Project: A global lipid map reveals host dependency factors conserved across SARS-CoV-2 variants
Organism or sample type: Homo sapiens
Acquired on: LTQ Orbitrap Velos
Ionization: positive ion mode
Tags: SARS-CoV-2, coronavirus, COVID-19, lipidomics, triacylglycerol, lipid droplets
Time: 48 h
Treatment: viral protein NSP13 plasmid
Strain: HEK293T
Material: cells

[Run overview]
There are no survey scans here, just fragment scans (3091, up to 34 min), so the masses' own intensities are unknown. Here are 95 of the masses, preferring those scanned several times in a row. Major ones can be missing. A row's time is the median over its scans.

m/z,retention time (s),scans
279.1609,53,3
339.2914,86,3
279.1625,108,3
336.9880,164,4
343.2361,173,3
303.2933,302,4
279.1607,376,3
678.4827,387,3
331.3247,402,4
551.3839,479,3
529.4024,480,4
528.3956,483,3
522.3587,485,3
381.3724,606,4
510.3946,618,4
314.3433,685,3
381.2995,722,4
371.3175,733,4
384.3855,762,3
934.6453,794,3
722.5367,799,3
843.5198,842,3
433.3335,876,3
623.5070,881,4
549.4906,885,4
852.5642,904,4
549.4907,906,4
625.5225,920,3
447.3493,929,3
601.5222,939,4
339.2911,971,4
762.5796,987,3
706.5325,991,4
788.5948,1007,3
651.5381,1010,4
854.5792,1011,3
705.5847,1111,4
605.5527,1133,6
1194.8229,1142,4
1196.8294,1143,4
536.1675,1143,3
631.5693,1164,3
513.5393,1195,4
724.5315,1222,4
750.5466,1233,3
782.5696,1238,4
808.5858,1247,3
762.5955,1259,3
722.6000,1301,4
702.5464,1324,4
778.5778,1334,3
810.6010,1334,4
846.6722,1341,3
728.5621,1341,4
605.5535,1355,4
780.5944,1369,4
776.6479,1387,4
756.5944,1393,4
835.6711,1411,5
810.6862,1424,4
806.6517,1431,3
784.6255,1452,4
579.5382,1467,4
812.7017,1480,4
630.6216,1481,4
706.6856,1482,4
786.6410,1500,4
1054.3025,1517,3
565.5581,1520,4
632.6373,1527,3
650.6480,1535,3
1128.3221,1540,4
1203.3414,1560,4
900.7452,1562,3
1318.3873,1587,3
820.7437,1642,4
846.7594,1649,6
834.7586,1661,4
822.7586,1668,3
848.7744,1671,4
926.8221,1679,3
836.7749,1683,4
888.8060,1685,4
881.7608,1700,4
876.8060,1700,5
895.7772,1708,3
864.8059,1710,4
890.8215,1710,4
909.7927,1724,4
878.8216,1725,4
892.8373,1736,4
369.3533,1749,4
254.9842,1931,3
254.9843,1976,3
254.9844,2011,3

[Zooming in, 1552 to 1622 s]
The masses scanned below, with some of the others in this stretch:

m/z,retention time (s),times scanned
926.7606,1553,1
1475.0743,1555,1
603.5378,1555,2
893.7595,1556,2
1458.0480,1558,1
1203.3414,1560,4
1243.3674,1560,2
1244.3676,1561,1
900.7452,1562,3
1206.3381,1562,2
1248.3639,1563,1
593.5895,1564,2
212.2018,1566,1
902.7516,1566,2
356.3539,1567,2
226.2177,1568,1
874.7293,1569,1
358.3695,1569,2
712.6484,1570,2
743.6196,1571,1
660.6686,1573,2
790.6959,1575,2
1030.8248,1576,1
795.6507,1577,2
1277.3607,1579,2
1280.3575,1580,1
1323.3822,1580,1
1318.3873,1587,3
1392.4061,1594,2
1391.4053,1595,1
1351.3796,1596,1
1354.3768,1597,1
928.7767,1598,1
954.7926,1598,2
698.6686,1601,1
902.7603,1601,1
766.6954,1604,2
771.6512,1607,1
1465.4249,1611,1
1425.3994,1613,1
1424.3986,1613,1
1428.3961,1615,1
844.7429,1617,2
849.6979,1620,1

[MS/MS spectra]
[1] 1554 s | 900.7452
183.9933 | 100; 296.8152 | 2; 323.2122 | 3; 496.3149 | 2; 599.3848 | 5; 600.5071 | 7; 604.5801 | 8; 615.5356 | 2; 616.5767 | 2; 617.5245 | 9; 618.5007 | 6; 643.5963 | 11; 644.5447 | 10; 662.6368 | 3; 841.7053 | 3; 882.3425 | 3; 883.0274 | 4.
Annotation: Tentative composition C52H103NO8P+. This scan alone may not settle the call.
Assigned peaks: 183.9933 = C7H5O4P+•

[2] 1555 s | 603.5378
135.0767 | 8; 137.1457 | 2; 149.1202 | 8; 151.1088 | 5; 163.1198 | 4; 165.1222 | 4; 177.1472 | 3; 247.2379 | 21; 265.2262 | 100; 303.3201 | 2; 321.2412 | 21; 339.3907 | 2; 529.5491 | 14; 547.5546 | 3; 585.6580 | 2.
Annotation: Tentative composition C39H71O4+. Some main peaks are unassigned, so the spectrum may be mixed.

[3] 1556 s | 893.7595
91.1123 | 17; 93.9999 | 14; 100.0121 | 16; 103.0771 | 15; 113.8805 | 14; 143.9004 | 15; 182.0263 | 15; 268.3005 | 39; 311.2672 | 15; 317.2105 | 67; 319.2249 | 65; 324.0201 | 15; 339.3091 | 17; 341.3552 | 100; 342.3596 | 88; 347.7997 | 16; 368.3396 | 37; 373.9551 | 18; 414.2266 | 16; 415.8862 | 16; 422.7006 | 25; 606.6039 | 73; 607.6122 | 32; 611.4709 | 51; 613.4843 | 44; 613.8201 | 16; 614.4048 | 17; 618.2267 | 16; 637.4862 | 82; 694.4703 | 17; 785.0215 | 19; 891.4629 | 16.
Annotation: Tentative composition C53H101N2O8+. This ion alone may not settle the call.

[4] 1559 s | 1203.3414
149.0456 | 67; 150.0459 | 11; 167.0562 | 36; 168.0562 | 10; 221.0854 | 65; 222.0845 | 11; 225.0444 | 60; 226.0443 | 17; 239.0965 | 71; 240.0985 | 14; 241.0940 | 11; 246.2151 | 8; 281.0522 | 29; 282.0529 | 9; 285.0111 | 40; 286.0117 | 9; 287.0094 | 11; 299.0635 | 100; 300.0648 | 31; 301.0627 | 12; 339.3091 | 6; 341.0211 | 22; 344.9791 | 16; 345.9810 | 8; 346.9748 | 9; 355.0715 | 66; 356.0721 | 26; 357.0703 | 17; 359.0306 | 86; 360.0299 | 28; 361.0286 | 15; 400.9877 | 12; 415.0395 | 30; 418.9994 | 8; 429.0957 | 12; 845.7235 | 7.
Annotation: Small ions: 168.0562 C10H6N3+, 149.0456 C5H9O5+.

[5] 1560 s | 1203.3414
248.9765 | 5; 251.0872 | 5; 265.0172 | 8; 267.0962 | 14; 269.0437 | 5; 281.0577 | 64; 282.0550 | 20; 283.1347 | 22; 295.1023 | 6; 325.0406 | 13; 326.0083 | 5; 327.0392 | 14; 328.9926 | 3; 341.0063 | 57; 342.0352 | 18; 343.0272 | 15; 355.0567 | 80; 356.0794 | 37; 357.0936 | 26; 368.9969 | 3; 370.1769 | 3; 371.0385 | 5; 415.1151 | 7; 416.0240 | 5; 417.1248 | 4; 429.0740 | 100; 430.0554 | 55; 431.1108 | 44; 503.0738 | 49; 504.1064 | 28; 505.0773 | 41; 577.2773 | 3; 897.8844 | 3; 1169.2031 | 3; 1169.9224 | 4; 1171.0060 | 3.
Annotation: Reads as siloxane background ion. This scan alone may not settle the call.

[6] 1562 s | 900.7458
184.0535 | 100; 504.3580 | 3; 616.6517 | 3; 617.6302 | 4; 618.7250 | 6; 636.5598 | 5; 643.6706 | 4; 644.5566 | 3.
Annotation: Lipid PC 44:1 (C52H102NO8P, [M+H]+); chains and positions are not fixed. This scan alone may not settle the call.
Assigned peaks: 636.5598 = C39H74NO5+

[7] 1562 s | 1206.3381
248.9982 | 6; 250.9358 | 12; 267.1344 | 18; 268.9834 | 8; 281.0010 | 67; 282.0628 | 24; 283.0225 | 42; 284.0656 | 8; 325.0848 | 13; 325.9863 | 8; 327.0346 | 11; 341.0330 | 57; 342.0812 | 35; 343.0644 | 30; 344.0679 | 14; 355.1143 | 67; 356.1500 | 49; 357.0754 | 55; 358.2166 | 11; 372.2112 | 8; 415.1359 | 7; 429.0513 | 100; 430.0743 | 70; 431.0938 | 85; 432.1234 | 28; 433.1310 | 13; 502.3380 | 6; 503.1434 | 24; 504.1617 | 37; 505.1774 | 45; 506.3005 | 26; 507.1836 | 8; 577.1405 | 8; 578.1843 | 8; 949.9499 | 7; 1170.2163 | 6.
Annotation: Reads as siloxane background ion. This scan alone may not settle the call.

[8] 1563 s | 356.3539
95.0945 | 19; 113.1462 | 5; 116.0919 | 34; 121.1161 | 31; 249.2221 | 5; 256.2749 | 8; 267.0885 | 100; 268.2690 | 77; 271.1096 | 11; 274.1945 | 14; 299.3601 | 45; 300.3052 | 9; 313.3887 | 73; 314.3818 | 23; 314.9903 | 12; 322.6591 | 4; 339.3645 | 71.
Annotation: Tentative composition C22H46NO2+. Some main peaks are unassigned, so the spectrum may be mixed.

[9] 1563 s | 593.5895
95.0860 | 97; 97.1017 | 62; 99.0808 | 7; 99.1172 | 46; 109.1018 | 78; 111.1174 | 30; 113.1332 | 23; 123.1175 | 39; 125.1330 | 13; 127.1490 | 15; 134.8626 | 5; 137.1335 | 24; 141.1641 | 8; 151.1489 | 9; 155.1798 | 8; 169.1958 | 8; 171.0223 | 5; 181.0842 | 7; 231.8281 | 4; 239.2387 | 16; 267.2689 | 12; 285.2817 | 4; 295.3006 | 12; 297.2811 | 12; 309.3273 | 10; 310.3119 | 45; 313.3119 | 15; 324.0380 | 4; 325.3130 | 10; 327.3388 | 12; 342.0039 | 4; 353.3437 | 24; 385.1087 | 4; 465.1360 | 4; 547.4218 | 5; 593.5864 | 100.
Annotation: Candidate ion formulas, none certain: C39H77O3+ 0.79. Top candidate: [M+H]+ of C39H76O3. Under C39H77O3+: fragment formulas: 353.3437 C23H45O2+, 325.3130 C21H41O2+, 313.3119 C20H41O2+, 297.2811 C19H37O2+, 295.3006 C20H39O+, 267.2689 C18H35O+, 239.2387 C16H31O+, 169.1958 C12H25+, 155.1798 C11H23+, 151.1489 C11H19+, 141.1641 C10H21+, 137.1335 C10H17+, 127.1490 C9H19+, 125.1330 C9H17+, 123.1175 C9H15+, 113.1332 C8H17+, 111.1174 C8H15+, 109.1018 C8H13+, 99.1172 C7H15+, 99.0808 C6H11O+, 97.1017 C7H13+, 95.0860 C7H11+.

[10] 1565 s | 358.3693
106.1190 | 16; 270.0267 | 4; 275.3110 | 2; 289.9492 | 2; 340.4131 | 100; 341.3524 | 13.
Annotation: Tentative composition C22H48NO2+. This scan alone may not settle the call. Some main peaks are unassigned, so the spectrum may be mixed.

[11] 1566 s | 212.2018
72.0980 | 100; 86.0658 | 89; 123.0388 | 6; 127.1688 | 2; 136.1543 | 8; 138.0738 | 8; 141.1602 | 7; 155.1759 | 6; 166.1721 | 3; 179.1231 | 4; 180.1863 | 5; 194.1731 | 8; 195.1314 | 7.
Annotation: Tentative composition C13H26NO+. This scan alone may not settle the call. Some main peaks are unassigned, so the spectrum may be mixed.

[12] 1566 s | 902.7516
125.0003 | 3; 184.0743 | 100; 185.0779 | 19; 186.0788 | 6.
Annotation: A weak lead: PC 44:1, C52H102NO8P, [M+H]+. What was isolated is the M+2 isotope of that ion.

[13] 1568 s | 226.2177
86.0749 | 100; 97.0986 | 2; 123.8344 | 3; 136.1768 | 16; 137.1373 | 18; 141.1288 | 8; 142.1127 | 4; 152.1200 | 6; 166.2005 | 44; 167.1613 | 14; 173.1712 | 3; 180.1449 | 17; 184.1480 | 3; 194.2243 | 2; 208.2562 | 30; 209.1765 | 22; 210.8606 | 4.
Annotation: Tentative composition C14H28NO+. This scan alone may not settle the call. Some main peaks are unassigned, so the spectrum may be mixed.

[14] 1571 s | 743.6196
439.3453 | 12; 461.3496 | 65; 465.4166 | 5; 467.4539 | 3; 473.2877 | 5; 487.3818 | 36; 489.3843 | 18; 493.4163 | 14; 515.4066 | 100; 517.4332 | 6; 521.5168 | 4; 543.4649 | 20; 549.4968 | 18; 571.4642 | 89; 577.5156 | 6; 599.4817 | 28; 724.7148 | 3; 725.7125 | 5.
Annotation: Ion formula C45H84NaO6+; adduct and structure open. This ion alone may not settle the call.

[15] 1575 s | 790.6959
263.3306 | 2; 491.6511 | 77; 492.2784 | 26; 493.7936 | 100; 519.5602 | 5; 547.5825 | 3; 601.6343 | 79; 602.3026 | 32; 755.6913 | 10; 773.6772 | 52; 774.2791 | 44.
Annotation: Tentative composition C49H92NO6+.

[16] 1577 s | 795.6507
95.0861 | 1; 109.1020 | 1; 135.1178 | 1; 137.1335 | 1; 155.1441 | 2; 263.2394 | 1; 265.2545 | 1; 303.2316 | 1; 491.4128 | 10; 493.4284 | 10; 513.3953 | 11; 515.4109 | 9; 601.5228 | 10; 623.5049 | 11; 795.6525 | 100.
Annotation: Likely formula C49H88O6 ([M+Na]+, ion C49H88NaO6+). Class: Glycerolipids.
Assigned peaks: 95.0861 = C7H11+ | 109.1020 = C8H13+ | 135.1178 = C10H15+ | 137.1335 = C10H17+ | 155.1441 = C10H19O+ | 263.2394 = C18H31O+ | 265.2545 = C18H33O+ | 303.2316 = C18H32NaO2+ | 491.4128 = C31H55O4+ | 493.4284 = C31H57O4+ | 601.5228 = C39H69O4+ (C10H19NaO2 lost) | 623.5049 = C39H68NaO4+ (C10H20O2 lost) | 795.6525 = precursor

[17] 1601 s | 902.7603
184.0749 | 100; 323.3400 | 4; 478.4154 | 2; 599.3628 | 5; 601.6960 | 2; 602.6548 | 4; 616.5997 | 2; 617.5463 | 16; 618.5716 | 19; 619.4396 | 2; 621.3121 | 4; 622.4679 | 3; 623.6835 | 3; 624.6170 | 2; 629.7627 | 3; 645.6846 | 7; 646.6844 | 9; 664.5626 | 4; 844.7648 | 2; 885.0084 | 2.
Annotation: phosphatidylcholine; PC 44:0; C52H104NO8P; [M+H]+. Only the total of carbons and double bonds is known.
Assigned peaks: 184.0749 = C5H15NO4P+

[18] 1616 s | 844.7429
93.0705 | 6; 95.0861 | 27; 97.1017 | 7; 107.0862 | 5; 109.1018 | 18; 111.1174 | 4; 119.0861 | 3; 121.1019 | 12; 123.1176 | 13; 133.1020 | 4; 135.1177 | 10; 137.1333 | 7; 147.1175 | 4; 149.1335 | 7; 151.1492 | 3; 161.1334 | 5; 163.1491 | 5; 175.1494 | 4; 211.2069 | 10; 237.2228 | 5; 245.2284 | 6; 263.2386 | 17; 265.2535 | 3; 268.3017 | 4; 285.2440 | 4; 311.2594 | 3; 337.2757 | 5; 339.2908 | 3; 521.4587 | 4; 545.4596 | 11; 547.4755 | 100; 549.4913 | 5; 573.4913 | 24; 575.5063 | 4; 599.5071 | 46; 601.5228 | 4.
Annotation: Level 3: TG 50:4 | C53H94O6 | [M+NH4]+.
Assigned peaks: 93.0705 = C7H9+ | 95.0861 = C7H11+ | 97.1017 = C7H13+ | 107.0862 = C8H11+ | 109.1018 = C8H13+ | 121.1019 = C9H13+ | 123.1176 = C9H15+ | 133.1020 = C10H13+ | 135.1177 = C10H15+ | 137.1333 = C10H17+ | 149.1335 = C11H17+ | 161.1334 = C12H17+ | 163.1491 = C12H19+ | 211.2069 = C14H27O+ | 237.2228 = C16H29O+ | 245.2284 = C18H29+ | 263.2386 = C18H31O+ | 337.2757 = C21H37O3+ | 521.4587 = C33H61O4+ | 545.4596 = C35H61O4+ | 547.4755 = C35H63O4+ | 549.4913 = C35H65O4+ | 573.4913 = C37H65O4+ | 575.5063 = C37H67O4+ | 599.5071 = C39H67O4+

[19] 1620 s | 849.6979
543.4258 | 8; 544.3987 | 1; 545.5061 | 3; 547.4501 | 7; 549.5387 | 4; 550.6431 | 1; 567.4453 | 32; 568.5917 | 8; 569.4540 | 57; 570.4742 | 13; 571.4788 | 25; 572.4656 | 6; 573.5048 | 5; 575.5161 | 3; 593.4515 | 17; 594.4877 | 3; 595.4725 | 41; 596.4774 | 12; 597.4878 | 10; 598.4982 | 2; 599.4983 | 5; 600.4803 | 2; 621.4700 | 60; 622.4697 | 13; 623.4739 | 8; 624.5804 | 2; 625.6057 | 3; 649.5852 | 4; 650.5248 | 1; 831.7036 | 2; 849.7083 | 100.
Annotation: Appears at about the same time as scan 18, and the two masses fit one molecule, C53H94O6, as [M+NH4]+ there and [M+Na]+ here. The ion is then C53H94NaO6+.

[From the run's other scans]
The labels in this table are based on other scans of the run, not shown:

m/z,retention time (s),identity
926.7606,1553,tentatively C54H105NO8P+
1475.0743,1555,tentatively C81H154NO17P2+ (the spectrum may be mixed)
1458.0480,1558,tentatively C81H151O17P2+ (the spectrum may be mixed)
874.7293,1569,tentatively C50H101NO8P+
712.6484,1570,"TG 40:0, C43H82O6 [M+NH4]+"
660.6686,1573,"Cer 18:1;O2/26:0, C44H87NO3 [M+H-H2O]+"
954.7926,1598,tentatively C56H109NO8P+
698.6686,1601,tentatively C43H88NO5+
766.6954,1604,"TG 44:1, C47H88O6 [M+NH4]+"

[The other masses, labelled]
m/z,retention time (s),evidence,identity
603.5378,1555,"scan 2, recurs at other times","tentatively C39H71O4+ (the spectrum may be mixed) (perhaps background, or a peak's tail)"
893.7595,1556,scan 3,tentatively C53H101N2O8+
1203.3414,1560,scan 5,probably a siloxane background ion
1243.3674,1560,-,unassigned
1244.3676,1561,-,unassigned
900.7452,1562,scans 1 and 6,"likely PC 44:1, C52H102NO8P [M+H]+"
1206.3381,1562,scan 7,probably a siloxane background ion
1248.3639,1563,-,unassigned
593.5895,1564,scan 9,unassigned
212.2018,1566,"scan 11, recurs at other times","tentatively C13H26NO+ (the spectrum may be mixed) (perhaps background, or a peak's tail)"
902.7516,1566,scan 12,perhaps an isotope peak of C52H103NO8P+
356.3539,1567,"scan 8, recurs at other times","tentatively C22H46NO2+ (the spectrum may be mixed) (perhaps background, or a peak's tail)"
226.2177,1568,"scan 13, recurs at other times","tentatively C14H28NO+ (the spectrum may be mixed) (perhaps background, or a peak's tail)"
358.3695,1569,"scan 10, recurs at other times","tentatively C22H48NO2+ (the spectrum may be mixed) (perhaps background, or a peak's tail)"
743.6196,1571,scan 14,probably C45H84NaO6+
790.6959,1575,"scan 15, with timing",probably [M+NH4]+ of the molecule that gives 795.6507 (C49H88O6)
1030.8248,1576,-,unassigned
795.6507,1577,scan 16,probably C49H88O6 [M+Na]+
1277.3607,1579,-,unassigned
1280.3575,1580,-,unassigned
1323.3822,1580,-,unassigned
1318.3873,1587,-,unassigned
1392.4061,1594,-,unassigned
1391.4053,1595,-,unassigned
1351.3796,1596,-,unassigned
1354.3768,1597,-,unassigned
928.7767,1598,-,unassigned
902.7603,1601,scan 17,"PC 44:0, C52H104NO8P [M+H]+"
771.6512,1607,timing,probably [M+Na]+ of the molecule that gives 766.6954 (TG 44:1)
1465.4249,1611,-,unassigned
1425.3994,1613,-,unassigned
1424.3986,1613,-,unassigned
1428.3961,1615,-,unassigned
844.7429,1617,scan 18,"TG 50:4, C53H94O6 [M+NH4]+"
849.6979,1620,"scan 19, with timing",probably [M+Na]+ of the molecule that gives 844.7429 (TG 50:4)

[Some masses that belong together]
- At 1577 s, 2 masses probably come from one molecule, C49H88O6: 795.6507 [M+Na]+ and 790.6959 [M+NH4]+.
- At 1604 s, 2 masses probably come from one molecule, TG 44:1 (C47H88O6): 766.6954 [M+NH4]+ and 771.6512 [M+Na]+.
- At 1617 s, 2 masses probably come from one molecule, TG 50:4 (C53H94O6): 844.7429 [M+NH4]+ and 849.6979 [M+Na]+.